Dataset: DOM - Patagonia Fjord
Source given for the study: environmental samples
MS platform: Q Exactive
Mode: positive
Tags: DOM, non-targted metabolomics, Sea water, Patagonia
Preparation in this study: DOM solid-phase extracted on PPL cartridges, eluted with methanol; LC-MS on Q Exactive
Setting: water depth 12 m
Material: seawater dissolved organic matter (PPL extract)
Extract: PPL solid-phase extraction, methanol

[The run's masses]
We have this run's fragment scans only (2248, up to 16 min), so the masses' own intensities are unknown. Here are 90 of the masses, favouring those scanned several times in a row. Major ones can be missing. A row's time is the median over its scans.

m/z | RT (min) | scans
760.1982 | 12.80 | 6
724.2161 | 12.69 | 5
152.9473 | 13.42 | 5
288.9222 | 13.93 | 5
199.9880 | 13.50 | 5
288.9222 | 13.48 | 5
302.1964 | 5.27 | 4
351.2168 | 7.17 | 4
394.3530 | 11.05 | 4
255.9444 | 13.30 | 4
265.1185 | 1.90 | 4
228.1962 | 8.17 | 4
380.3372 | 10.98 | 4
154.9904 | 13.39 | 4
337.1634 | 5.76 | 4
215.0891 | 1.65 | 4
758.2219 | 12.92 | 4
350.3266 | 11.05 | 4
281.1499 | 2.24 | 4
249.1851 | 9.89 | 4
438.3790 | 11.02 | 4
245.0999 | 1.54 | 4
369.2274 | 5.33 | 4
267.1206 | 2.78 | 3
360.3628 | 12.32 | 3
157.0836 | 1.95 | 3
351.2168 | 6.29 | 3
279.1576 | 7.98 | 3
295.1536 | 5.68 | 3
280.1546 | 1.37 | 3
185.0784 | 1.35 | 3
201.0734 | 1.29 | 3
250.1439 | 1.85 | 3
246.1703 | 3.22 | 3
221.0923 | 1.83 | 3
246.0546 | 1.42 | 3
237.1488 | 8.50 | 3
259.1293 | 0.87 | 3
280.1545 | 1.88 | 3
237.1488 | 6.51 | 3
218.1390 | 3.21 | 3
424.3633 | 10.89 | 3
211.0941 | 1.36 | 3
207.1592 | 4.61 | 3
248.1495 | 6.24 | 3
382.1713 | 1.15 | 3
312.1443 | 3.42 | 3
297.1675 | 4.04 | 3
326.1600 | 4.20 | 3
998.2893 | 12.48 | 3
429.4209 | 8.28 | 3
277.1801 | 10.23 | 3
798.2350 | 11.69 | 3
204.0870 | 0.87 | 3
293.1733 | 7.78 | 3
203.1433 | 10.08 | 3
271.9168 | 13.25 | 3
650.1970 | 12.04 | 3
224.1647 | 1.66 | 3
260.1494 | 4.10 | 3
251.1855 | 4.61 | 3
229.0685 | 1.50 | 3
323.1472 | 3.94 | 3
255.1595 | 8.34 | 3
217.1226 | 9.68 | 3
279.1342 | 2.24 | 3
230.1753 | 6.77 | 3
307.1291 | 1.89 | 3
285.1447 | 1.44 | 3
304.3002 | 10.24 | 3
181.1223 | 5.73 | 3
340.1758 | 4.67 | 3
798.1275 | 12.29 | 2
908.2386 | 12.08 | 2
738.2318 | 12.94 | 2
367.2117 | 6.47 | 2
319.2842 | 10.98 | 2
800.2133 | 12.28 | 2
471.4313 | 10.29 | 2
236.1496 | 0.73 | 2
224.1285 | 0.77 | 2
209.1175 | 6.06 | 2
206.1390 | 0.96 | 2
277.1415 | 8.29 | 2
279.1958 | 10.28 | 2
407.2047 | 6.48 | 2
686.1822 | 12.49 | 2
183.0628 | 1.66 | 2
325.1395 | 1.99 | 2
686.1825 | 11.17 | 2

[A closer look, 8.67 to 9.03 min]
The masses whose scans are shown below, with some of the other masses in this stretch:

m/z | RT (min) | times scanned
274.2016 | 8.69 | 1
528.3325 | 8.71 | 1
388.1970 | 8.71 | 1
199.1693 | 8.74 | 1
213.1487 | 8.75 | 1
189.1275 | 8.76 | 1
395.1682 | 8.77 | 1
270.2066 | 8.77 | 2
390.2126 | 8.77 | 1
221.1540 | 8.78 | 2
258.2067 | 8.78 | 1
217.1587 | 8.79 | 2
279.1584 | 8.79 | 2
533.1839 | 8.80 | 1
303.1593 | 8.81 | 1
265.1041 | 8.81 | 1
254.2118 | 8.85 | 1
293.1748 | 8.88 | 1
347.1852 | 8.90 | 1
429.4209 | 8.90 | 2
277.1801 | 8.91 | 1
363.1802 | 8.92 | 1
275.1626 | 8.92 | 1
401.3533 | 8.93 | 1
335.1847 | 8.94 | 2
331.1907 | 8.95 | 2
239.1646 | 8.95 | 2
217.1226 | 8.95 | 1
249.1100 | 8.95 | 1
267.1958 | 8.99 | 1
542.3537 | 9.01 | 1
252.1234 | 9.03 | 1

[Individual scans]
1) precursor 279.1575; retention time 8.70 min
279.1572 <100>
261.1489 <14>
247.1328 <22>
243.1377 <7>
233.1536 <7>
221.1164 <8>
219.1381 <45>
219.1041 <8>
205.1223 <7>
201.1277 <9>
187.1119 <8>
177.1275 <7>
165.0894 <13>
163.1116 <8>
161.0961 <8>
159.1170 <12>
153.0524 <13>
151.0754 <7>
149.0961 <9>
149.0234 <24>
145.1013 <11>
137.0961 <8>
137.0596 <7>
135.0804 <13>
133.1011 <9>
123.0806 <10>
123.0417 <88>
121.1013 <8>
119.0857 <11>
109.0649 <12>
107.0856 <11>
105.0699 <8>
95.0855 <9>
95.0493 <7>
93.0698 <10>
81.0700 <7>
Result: C14H24NaO4+; most likely C14H24O4 as [M+Na]+. No structure assigned. Another ion of the same compound would help confirm this.
Peak formulas, by exact mass:
  m/z 81.0700 C6H9+
  m/z 93.0698 C7H9+
  m/z 95.0493 C6H7O+
  m/z 95.0855 C7H11+
  m/z 105.0699 C8H9+
  m/z 107.0856 C8H11+
  m/z 109.0649 C7H9O+
  m/z 119.0857 C9H11+
  m/z 123.0417 C5H8NaO2+
  m/z 133.1011 C10H13+
  m/z 135.0804 C9H11O+
  m/z 137.0596 C8H9O2+
  m/z 137.0961 C9H13O+
  m/z 145.1013 C11H13+
  m/z 149.0961 C10H13O+
  m/z 151.0754 C9H11O2+
  m/z 153.0524 C6H10NaO3+
  m/z 159.1170 C12H15+
  m/z 161.0961 C11H13O+
  m/z 163.1116 C11H15O+
  m/z 165.0894 C8H14NaO2+
  m/z 177.1275 C12H17O+
  m/z 187.1119 C13H15O+
  m/z 201.1277 C14H17O+
  m/z 205.1223 C13H17O2+
  m/z 219.1381 C14H19O2+
  m/z 279.1572 C14H24NaO4+ (precursor)

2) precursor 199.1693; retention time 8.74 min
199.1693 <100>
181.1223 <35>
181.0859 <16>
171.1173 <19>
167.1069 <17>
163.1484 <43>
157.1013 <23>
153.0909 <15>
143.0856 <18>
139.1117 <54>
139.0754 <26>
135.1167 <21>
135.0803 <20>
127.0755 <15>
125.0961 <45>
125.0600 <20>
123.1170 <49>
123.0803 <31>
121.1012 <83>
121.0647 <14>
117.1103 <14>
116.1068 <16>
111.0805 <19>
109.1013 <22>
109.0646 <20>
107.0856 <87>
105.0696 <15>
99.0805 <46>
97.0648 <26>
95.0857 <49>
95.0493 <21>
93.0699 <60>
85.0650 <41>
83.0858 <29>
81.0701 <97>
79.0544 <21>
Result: C12H23O2+; most likely C12H22O2 as [M+H]+. No structure assigned.
Peak formulas, by exact mass:
  m/z 79.0544 C6H7+
  m/z 81.0701 C6H9+
  m/z 83.0858 C6H11+
  m/z 85.0650 C5H9O+
  m/z 93.0699 C7H9+
  m/z 95.0493 C6H7O+
  m/z 95.0857 C7H11+
  m/z 97.0648 C6H9O+
  m/z 99.0805 C6H11O+
  m/z 105.0696 C8H9+
  m/z 107.0856 C8H11+
  m/z 109.0646 C7H9O+
  m/z 109.1013 C8H13+ (loss of C4H10O2)
  m/z 111.0805 C7H11O+ (loss of C5H12O)
  m/z 123.1170 C9H15+ (loss of C3H8O2)
  m/z 125.0961 C8H13O+ (loss of C4H10O)
  m/z 127.0755 C7H11O2+ (loss of C5H12)
  m/z 135.1167 C10H15+
  m/z 139.1117 C9H15O+ (loss of C3H8O)
  m/z 163.1484 C12H19+ (loss of 2 H2O)
  m/z 199.1693 C12H23O2+ (precursor)

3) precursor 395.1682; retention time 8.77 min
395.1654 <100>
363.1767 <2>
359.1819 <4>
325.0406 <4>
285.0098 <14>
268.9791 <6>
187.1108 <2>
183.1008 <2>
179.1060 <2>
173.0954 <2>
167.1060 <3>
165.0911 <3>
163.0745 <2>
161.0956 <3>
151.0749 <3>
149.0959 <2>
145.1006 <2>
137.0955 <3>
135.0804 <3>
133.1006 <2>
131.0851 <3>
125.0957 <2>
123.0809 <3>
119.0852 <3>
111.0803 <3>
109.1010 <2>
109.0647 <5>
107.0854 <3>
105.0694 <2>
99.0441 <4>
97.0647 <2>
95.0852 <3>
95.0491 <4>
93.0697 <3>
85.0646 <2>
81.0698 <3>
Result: C18H28NaO8+; most likely C18H28O8 as [M+Na]+. No structure assigned. Another ion of the same compound would help confirm this.
Peak formulas, by exact mass:
  m/z 81.0698 C6H9+
  m/z 85.0646 C5H9O+
  m/z 93.0697 C7H9+
  m/z 95.0491 C6H7O+
  m/z 95.0852 C7H11+
  m/z 97.0647 C6H9O+
  m/z 99.0441 C5H7O2+
  m/z 105.0694 C8H9+
  m/z 107.0854 C8H11+
  m/z 109.0647 C7H9O+
  m/z 109.1010 C8H13+
  m/z 111.0803 C7H11O+
  m/z 119.0852 C9H11+
  m/z 125.0957 C8H13O+
  m/z 131.0851 C10H11+
  m/z 133.1006 C10H13+
  m/z 135.0804 C9H11O+
  m/z 137.0955 C9H13O+
  m/z 145.1006 C11H13+
  m/z 149.0959 C10H13O+
  m/z 151.0749 C9H11O2+
  m/z 161.0956 C11H13O+
  m/z 163.0745 C10H11O2+
  m/z 165.0911 C10H13O2+
  m/z 167.1060 C10H15O2+
  m/z 173.0954 C12H13O+
  m/z 179.1060 C11H15O2+
  m/z 183.1008 C10H15O3+
  m/z 187.1108 C13H15O+
  m/z 395.1654 C18H28NaO8+ (precursor)

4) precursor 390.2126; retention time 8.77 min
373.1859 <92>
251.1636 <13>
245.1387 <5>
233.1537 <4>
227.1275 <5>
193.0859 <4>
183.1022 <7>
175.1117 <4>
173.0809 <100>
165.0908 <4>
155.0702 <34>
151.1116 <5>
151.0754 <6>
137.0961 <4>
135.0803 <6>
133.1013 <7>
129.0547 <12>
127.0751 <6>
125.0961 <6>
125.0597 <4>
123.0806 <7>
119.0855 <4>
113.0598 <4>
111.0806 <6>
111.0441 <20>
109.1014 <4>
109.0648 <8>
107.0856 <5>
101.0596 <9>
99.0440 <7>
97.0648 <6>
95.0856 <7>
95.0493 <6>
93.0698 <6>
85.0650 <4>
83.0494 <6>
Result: Elutes with scan 3, and the two masses fit one molecule, C18H28O8, as [M+Na]+ there and [M+NH4]+ here. That would make the ion C18H32NO8+.
Peak formulas, by exact mass:
  m/z 83.0494 C5H7O+
  m/z 85.0650 C5H9O+
  m/z 93.0698 C7H9+
  m/z 95.0493 C6H7O+
  m/z 95.0856 C7H11+
  m/z 97.0648 C6H9O+
  m/z 99.0440 C5H7O2+
  m/z 101.0596 C5H9O2+
  m/z 107.0856 C8H11+
  m/z 109.0648 C7H9O+
  m/z 111.0441 C6H7O2+
  m/z 111.0806 C7H11O+
  m/z 113.0598 C6H9O2+
  m/z 119.0855 C9H11+
  m/z 125.0597 C7H9O2+
  m/z 125.0961 C8H13O+
  m/z 127.0751 C7H11O2+
  m/z 129.0547 C6H9O3+
  m/z 133.1013 C10H13+
  m/z 135.0803 C9H11O+
  m/z 137.0961 C9H13O+
  m/z 151.0754 C9H11O2+
  m/z 151.1116 C10H15O+
  m/z 155.0702 C8H11O3+
  m/z 165.0908 C10H13O2+
  m/z 173.0809 C8H13O4+
  m/z 175.1117 C12H15O+
  m/z 183.1022 C10H15O3+
  m/z 227.1275 C12H19O4+
  m/z 233.1537 C15H21O2+
  m/z 245.1387 C12H21O5+
  m/z 251.1636 C15H23O3+
  m/z 373.1859 C18H29O8+ (loss of NH3)
Ranked candidates for C18H28O8 [M+NH4]+:
  O=C1CCCCC(=O)OCCOC(=O)CCCCC(=O)OCCCCO1 (in silico) 11%
  not listed 89%

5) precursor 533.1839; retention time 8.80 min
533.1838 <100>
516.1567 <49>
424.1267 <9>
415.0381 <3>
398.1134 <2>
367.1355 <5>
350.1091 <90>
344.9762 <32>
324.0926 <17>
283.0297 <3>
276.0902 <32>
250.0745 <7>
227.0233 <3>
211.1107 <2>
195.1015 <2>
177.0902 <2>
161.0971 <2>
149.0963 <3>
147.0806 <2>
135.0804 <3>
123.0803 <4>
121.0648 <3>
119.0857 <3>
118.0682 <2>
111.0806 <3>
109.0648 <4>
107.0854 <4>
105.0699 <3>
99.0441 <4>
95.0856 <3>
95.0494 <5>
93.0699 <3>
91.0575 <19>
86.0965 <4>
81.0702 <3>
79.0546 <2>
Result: Precursor loses NH3 to 516.1567. By mass alone: 95.0494 C6H7O+. No formula scored well. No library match.

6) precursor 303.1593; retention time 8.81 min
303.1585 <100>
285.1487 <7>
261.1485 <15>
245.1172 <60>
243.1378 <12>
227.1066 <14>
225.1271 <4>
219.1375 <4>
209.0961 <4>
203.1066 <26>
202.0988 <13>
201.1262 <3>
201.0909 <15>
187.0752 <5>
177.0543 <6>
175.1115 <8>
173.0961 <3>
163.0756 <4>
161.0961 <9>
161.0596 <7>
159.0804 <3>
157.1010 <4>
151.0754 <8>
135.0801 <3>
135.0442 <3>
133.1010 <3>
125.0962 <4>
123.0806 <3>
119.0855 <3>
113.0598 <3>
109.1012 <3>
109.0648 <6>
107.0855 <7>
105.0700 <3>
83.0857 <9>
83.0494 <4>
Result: The ion is C18H23O4+.
Peak formulas, by exact mass:
  m/z 83.0494 C5H7O+
  m/z 83.0857 C6H11+
  m/z 105.0700 C8H9+
  m/z 107.0855 C8H11+
  m/z 109.0648 C7H9O+
  m/z 109.1012 C8H13+
  m/z 113.0598 C6H9O2+
  m/z 119.0855 C9H11+
  m/z 125.0962 C8H13O+
  m/z 133.1010 C10H13+
  m/z 135.0442 C8H7O2+
  m/z 135.0801 C9H11O+
  m/z 151.0754 C9H11O2+
  m/z 157.1010 C12H13+
  m/z 159.0804 C11H11O+
  m/z 161.0596 C10H9O2+
  m/z 161.0961 C11H13O+
  m/z 163.0756 C10H11O2+
  m/z 173.0961 C12H13O+
  m/z 175.1115 C12H15O+
  m/z 177.0543 C10H9O3+
  m/z 187.0752 C12H11O2+
  m/z 201.0909 C13H13O2+
  m/z 202.0988 C13H14O2+•
  m/z 203.1066 C13H15O2+
  m/z 209.0961 C15H13O+
  m/z 219.1375 C14H19O2+ (loss of C4H4O2)
  m/z 225.1271 C16H17O+ (loss of C2H6O3)
  m/z 227.1066 C15H15O2+ (loss of C3H8O2)
  m/z 243.1378 C16H19O2+ (loss of C2H4O2)
  m/z 245.1172 C15H17O3+ (loss of C3H6O)
  m/z 261.1485 C16H21O3+ (loss of C2H2O)
  m/z 285.1487 C18H21O3+ (loss of H2O)
  m/z 303.1585 C18H23O4+ (precursor)

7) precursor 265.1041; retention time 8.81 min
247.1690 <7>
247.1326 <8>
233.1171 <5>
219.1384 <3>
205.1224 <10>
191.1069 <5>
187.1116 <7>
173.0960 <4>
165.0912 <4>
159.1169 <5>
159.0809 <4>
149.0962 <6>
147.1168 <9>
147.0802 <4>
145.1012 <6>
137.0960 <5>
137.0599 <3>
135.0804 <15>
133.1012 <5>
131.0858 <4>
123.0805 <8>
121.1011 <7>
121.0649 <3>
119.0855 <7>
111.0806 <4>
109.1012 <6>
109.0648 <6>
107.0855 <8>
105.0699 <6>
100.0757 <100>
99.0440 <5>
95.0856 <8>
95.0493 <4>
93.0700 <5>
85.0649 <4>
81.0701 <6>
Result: Ion formula probably C12H18NaO5+. Another ion of the same compound would help confirm this. Some main peaks are unassigned, so the spectrum may be mixed.

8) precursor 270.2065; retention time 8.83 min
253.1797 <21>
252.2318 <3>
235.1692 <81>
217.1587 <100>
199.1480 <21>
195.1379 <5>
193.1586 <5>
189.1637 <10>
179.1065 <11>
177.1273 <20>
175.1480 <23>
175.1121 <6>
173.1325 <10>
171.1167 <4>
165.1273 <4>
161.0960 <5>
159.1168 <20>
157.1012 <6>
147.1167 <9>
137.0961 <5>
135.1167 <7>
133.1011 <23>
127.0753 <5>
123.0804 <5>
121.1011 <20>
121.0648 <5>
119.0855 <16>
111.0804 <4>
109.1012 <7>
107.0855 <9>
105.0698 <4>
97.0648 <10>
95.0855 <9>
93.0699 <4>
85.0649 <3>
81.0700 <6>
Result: C15H28NO3+; most likely C15H24O3 as [M+NH4]+. No structure assigned.
Peak formulas, by exact mass:
  m/z 81.0700 C6H9+
  m/z 95.0855 C7H11+
  m/z 97.0648 C6H9O+
  m/z 107.0855 C8H11+
  m/z 109.1012 C8H13+
  m/z 119.0855 C9H11+
  m/z 121.0648 C8H9O+
  m/z 127.0753 C7H11O2+
  m/z 133.1011 C10H13+
  m/z 135.1167 C10H15+
  m/z 137.0961 C9H13O+
  m/z 147.1167 C11H15+
  m/z 157.1012 C12H13+
  m/z 159.1168 C12H15+
  m/z 165.1273 C11H17O+
  m/z 173.1325 C13H17+
  m/z 175.1121 C12H15O+
  m/z 175.1480 C13H19+
  m/z 177.1273 C12H17O+
  m/z 189.1637 C14H21+
  m/z 193.1586 C13H21O+ (loss of C2H7NO2)
  m/z 195.1379 C12H19O2+ (loss of C3H9NO)
  m/z 199.1480 C15H19+
  m/z 217.1587 C15H21O+ (loss of 2 H2O + NH3)
  m/z 235.1692 C15H23O2+ (loss of H2O + NH3)
  m/z 253.1797 C15H25O3+ (loss of NH3)

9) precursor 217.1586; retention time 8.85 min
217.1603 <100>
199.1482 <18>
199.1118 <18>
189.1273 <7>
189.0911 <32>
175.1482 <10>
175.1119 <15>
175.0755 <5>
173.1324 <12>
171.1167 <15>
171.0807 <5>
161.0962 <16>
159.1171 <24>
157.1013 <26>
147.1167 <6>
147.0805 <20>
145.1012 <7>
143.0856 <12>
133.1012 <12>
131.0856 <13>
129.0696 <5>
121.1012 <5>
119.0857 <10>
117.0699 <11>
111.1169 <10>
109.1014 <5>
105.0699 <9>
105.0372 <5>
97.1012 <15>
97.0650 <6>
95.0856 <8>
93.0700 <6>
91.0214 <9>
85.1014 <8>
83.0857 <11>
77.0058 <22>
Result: Elutes with scan 8, and together they fit one molecule, C15H24O3, as [M+NH4]+ there and [M+H-2H2O]+ here. Without that clue: Precursor loses H2O to 199.1482, C3H6 to 175.1119, C2H6O to 171.1167, C4H8 to 161.0962. By mass alone: 173.1324 C13H17+, 171.1167 C13H15+, 159.1171 C12H15+, 157.1013 C12H13+, 147.1167 C11H15+, 145.1012 C11H13+, 143.0856 C11H11+, 133.1012 C10H13+, 131.0856 C10H11+, 129.0696 C10H9+, 119.0857 C9H11+, 117.0699 C9H9+, 111.1169 C8H15+, 109.1014 C8H13+, 105.0699 C8H9+, 97.1012 C7H13+, 97.0650 C6H9O+, 95.0856 C7H11+, 93.0700 C7H9+, 85.1014 C6H13+, 83.0857 C6H11+. No formula scored well. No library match.

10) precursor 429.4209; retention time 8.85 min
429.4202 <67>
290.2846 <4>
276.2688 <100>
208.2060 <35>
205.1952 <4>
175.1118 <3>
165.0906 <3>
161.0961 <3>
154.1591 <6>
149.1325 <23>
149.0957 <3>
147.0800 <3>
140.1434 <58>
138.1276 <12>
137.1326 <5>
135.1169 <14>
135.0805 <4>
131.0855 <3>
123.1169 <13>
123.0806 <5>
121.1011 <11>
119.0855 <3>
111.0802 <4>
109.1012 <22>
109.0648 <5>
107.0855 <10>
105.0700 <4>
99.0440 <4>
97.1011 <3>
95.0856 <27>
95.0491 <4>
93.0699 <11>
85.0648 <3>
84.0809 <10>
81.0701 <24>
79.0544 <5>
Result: [M+H]+ of C29H52N2; a weak lead is CC(C)=CCNCCCCN(CC=C(C)C)CC1C(C)=CCC2C(C)(C)CCCC12C or something close to it.
Peak formulas, by exact mass:
  m/z 79.0544 C6H7+
  m/z 81.0701 C6H9+
  m/z 84.0809 C5H10N+
  m/z 93.0699 C7H9+
  m/z 95.0856 C7H11+
  m/z 105.0700 C8H9+
  m/z 107.0855 C8H11+
  m/z 109.1012 C8H13+
  m/z 123.1169 C9H15+
  m/z 135.1169 C10H15+
  m/z 137.1326 C10H17+
  m/z 138.1276 C9H16N+
  m/z 140.1434 C9H18N+
  m/z 149.1325 C11H17+
  m/z 154.1591 C10H20N+
  m/z 208.2060 C14H26N+
  m/z 276.2688 C19H34N+
  m/z 290.2846 C20H36N+
  m/z 429.4202 C29H53N2+ (precursor)
Ranked candidates for C29H52N2 [M+H]+:
  CC(C)=CCNCCCCN(CC=C(C)C)CC1C(C)=CCC2C(C)(C)CCCC12C 19%
  CC(C)=CCCC(C)=CCCC(C)=CCNCCCCNCC=C(C)CCC=C(C)C (in silico) 10%
  not listed 71%

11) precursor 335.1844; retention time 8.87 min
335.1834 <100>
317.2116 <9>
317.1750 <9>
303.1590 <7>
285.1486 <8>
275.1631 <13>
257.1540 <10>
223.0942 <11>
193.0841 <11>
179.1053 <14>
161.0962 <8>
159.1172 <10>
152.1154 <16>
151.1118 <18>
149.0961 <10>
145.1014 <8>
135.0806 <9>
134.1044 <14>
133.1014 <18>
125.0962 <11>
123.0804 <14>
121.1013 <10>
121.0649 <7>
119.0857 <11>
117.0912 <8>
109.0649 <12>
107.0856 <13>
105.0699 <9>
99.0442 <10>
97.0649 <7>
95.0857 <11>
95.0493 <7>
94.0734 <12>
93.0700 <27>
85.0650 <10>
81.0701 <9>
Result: C17H28NaO5+; most likely C17H28O5 as [M+Na]+. No structure assigned. This scan alone may not settle the call.
Peak formulas, by exact mass:
  m/z 81.0701 C6H9+
  m/z 85.0650 C5H9O+
  m/z 93.0700 C7H9+
  m/z 95.0493 C6H7O+
  m/z 95.0857 C7H11+
  m/z 97.0649 C6H9O+
  m/z 99.0442 C5H7O2+
  m/z 105.0699 C8H9+
  m/z 107.0856 C8H11+
  m/z 109.0649 C7H9O+
  m/z 117.0912 C6H13O2+
  m/z 119.0857 C9H11+
  m/z 121.0649 C8H9O+
  m/z 125.0962 C8H13O+
  m/z 133.1014 C10H13+
  m/z 135.0806 C9H11O+
  m/z 145.1014 C11H13+
  m/z 149.0961 C10H13O+
  m/z 151.1118 C10H15O+
  m/z 159.1172 C12H15+
  m/z 161.0962 C11H13O+
  m/z 193.0841 C9H14NaO3+
  m/z 223.0942 C10H16NaO4+
  m/z 257.1540 C17H21O2+
  m/z 335.1834 C17H28NaO5+ (precursor)

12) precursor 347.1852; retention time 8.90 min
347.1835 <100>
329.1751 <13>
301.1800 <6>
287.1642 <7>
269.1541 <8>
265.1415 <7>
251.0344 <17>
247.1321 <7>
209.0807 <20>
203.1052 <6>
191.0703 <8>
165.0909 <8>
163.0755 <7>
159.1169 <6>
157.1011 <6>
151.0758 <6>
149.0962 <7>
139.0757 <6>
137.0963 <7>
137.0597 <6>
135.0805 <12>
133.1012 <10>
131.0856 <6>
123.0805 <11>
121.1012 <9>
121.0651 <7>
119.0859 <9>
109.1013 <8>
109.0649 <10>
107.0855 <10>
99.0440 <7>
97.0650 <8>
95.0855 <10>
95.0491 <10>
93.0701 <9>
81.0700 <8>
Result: The ion is C20H27O5+.
Peak formulas, by exact mass:
  m/z 81.0700 C6H9+
  m/z 93.0701 C7H9+
  m/z 95.0491 C6H7O+
  m/z 95.0855 C7H11+
  m/z 97.0650 C6H9O+
  m/z 99.0440 C5H7O2+
  m/z 107.0855 C8H11+
  m/z 109.0649 C7H9O+
  m/z 109.1013 C8H13+
  m/z 119.0859 C9H11+
  m/z 121.0651 C8H9O+
  m/z 131.0856 C10H11+
  m/z 133.1012 C10H13+
  m/z 135.0805 C9H11O+
  m/z 137.0597 C8H9O2+
  m/z 137.0963 C9H13O+
  m/z 139.0757 C8H11O2+
  m/z 149.0962 C10H13O+
  m/z 151.0758 C9H11O2+
  m/z 157.1011 C12H13+
  m/z 159.1169 C12H15+
  m/z 163.0755 C10H11O2+
  m/z 165.0909 C10H13O2+
  m/z 191.0703 C11H11O3+
  m/z 209.0807 C11H13O4+
  m/z 247.1321 C15H19O3+
  m/z 269.1541 C18H21O2+ (loss of C2H6O3)
  m/z 287.1642 C18H23O3+ (loss of C2H4O2)
  m/z 301.1800 C19H25O3+ (loss of CH2O2)
  m/z 329.1751 C20H25O4+ (loss of H2O)
  m/z 347.1835 C20H27O5+ (precursor)

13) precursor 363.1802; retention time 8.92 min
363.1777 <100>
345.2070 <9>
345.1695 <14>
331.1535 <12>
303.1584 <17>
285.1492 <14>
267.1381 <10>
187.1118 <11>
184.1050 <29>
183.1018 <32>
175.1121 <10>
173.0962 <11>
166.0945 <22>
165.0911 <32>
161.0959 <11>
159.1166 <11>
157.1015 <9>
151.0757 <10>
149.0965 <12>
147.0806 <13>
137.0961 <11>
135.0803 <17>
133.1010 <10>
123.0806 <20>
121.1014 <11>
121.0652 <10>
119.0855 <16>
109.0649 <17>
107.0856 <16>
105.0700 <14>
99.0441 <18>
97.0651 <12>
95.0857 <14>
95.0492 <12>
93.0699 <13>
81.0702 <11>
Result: Precursor loses H2O to 345.1695, CH4O to 331.1535, C2H4O2 to 303.1584. By mass alone: 165.0911 C10H13O2+, 159.1166 C12H15+, 157.1015 C12H13+, 151.0757 C9H11O2+, 149.0965 C10H13O+, 137.0961 C9H13O+, 135.0803 C9H11O+, 133.1010 C10H13+, 121.0652 C8H9O+, 119.0855 C9H11+, 109.0649 C7H9O+, 107.0856 C8H11+, 105.0700 C8H9+, 99.0441 C5H7O2+, 97.0651 C6H9O+, 95.0857 C7H11+, 95.0492 C6H7O+, 93.0699 C7H9+, 81.0702 C6H9+. No formula scored well. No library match.

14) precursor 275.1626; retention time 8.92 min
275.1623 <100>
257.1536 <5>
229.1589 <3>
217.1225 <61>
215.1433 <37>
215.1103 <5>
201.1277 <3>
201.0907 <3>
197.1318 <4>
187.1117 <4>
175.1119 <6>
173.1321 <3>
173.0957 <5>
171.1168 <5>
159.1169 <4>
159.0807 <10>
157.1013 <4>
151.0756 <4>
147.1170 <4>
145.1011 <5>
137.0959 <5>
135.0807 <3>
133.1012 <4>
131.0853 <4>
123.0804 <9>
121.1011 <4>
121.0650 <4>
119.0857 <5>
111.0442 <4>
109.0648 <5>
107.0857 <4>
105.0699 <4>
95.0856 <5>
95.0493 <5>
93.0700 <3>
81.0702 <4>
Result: By mass alone: 173.1321 C13H17+, 173.0957 C12H13O+, 171.1168 C13H15+, 159.1169 C12H15+, 157.1013 C12H13+, 151.0756 C9H11O2+, 147.1170 C11H15+, 145.1011 C11H13+, 137.0959 C9H13O+, 135.0807 C9H11O+, 133.1012 C10H13+, 131.0853 C10H11+, 121.0650 C8H9O+, 119.0857 C9H11+, 111.0442 C6H7O2+, 109.0648 C7H9O+, 107.0857 C8H11+, 105.0699 C8H9+, 95.0856 C7H11+, 95.0493 C6H7O+, 93.0700 C7H9+, 81.0702 C6H9+. No formula scored well. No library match.

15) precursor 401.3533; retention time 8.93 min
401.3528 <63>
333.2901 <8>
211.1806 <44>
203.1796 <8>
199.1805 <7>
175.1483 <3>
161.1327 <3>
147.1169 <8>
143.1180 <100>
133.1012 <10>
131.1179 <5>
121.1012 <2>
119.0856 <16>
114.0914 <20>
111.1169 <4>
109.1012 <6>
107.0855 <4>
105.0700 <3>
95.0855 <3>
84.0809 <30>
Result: Formula candidates: C26H45N2O+ 0.75. Top candidate: [M+H]+ of C26H44N2O. If C26H45N2O+: peaks explained: 333.2901 C21H37N2O+, 211.1806 C12H23N2O+, 203.1796 C15H23+, 199.1805 C11H23N2O+, 147.1169 C11H15+, 143.1180 C7H15N2O+, 133.1012 C10H13+, 131.1179 C6H15N2O+, 119.0856 C9H11+, 114.0914 C6H12NO+, 109.1012 C8H13+, 84.0809 C5H10N+. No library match.

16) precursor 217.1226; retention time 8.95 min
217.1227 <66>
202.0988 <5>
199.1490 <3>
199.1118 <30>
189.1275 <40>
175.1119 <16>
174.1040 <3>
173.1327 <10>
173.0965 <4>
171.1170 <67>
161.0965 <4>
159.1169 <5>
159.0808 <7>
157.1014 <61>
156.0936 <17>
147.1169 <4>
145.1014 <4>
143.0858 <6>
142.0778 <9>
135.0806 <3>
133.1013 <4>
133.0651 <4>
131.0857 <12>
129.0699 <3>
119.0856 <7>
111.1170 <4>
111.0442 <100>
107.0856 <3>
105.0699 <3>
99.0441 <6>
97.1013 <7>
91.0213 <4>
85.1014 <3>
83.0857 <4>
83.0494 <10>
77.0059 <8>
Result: The ion is C14H17O2+.
Peak formulas, by exact mass:
  m/z 83.0494 C5H7O+
  m/z 97.1013 C7H13+
  m/z 99.0441 C5H7O2+
  m/z 111.0442 C6H7O2+
  m/z 119.0856 C9H11+ (loss of C5H6O2)
  m/z 131.0857 C10H11+ (loss of C4H6O2)
  m/z 133.0651 C9H9O+ (loss of C5H8O)
  m/z 133.1013 C10H13+ (loss of C4H4O2)
  m/z 143.0858 C11H11+ (loss of C3H6O2)
  m/z 145.1014 C11H13+ (loss of C3H4O2)
  m/z 147.1169 C11H15+ (loss of C3H2O2)
  m/z 156.0936 C12H12+•
  m/z 157.1014 C12H13+ (loss of C2H4O2)
  m/z 159.0808 C11H11O+ (loss of C3H6O)
  m/z 159.1169 C12H15+ (loss of C2H2O2)
  m/z 161.0965 C11H13O+ (loss of C3H4O)
  m/z 171.1170 C13H15+ (loss of CH2O2)
  m/z 173.0965 C12H13O+ (loss of C2H4O)
  m/z 173.1327 C13H17+ (loss of CO2)
  m/z 175.1119 C12H15O+ (loss of C2H2O)
  m/z 189.1275 C13H17O+ (loss of CO)
  m/z 199.1118 C14H15O+ (loss of H2O)
  m/z 217.1227 C14H17O2+ (precursor)

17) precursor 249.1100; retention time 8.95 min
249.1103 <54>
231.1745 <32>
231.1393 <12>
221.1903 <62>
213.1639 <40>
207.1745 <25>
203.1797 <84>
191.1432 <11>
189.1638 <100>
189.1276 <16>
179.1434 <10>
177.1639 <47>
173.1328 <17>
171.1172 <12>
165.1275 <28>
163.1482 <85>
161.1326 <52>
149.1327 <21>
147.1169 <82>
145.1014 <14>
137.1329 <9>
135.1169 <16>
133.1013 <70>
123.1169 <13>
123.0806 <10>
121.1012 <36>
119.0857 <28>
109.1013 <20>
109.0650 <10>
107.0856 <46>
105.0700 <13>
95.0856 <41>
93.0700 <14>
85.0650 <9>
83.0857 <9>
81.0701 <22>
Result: The ion is C12H18NaO4+. Another ion of the same compound would help confirm this.

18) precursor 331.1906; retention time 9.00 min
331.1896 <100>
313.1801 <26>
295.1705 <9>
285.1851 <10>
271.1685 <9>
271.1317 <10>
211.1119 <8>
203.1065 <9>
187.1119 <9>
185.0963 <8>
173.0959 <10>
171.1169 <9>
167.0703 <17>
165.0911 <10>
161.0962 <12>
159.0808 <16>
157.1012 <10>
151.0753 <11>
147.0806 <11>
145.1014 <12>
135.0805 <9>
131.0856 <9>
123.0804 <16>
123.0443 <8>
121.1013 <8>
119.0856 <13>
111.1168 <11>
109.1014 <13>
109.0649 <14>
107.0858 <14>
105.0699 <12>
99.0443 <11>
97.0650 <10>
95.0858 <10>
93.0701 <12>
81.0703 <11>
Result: The ion is C20H27O4+.
Peak formulas, by exact mass:
  m/z 81.0703 C6H9+
  m/z 93.0701 C7H9+
  m/z 95.0858 C7H11+
  m/z 97.0650 C6H9O+
  m/z 99.0443 C5H7O2+
  m/z 105.0699 C8H9+
  m/z 107.0858 C8H11+
  m/z 109.0649 C7H9O+
  m/z 109.1014 C8H13+
  m/z 111.1168 C8H15+
  m/z 119.0856 C9H11+
  m/z 123.0443 C7H7O2+
  m/z 131.0856 C10H11+
  m/z 135.0805 C9H11O+
  m/z 145.1014 C11H13+
  m/z 147.0806 C10H11O+
  m/z 151.0753 C9H11O2+
  m/z 157.1012 C12H13+
  m/z 159.0808 C11H11O+
  m/z 161.0962 C11H13O+
  m/z 165.0911 C10H13O2+
  m/z 167.0703 C9H11O3+
  m/z 171.1169 C13H15+
  m/z 173.0959 C12H13O+
  m/z 185.0963 C13H13O+
  m/z 187.1119 C13H15O+
  m/z 203.1065 C13H15O2+
  m/z 211.1119 C15H15O+
  m/z 271.1685 C18H23O2+ (loss of C2H4O2)
  m/z 285.1851 C19H25O2+ (loss of CH2O2)
  m/z 313.1801 C20H25O3+ (loss of H2O)
  m/z 331.1896 C20H27O4+ (precursor)

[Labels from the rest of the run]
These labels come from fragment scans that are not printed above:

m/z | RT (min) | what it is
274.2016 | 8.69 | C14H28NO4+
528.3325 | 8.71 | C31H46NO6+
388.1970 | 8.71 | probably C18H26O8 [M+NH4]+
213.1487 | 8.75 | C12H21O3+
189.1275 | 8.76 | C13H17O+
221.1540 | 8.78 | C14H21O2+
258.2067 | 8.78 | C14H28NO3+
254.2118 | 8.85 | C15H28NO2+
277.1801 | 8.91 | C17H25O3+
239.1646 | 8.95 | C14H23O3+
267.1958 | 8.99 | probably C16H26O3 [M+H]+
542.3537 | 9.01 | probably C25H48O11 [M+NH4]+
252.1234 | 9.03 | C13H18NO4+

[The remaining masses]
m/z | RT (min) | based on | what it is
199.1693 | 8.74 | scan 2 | probably C12H22O2 [M+H]+
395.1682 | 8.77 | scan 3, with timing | probably [M+Na]+ of the molecule that gives 390.2126 (C18H28O8)
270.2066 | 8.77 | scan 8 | probably C15H24O3 [M+NH4]+
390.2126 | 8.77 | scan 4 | probably C18H28O8 [M+NH4]+
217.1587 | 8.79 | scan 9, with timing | probably [M+H-2H2O]+ of the molecule that gives 270.2066 (C15H24O3)
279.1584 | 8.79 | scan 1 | probably C14H24O4 [M+Na]+
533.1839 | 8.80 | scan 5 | unlabelled
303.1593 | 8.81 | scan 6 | C18H23O4+
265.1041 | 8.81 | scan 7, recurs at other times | tentatively C12H18NaO5+ (the spectrum may be mixed) (perhaps background, or a peak's tail)
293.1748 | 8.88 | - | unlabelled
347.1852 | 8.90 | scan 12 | C20H27O5+
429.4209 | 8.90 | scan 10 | tentatively CC(C)=CCNCCCCN(CC=C(C)C)CC1C(C)=CCC2C(C)(C)CCCC12C or an isomer, C29H52N2 [M+H]+
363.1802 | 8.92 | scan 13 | unlabelled
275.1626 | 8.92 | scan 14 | unlabelled
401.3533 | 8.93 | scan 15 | unlabelled
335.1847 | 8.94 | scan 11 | probably C17H28O5 [M+Na]+
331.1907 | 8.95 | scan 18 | C20H27O4+
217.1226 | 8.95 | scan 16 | C14H17O2+
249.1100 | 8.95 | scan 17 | probably C12H18NaO4+

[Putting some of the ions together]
- At 8.77 min, 2 masses probably come from one molecule, C15H24O3: 270.2066 [M+NH4]+ and 217.1587 [M+H-2H2O]+.
- At 8.77 min, 2 masses probably come from one molecule, C18H28O8: 390.2126 [M+NH4]+ and 395.1682 [M+Na]+.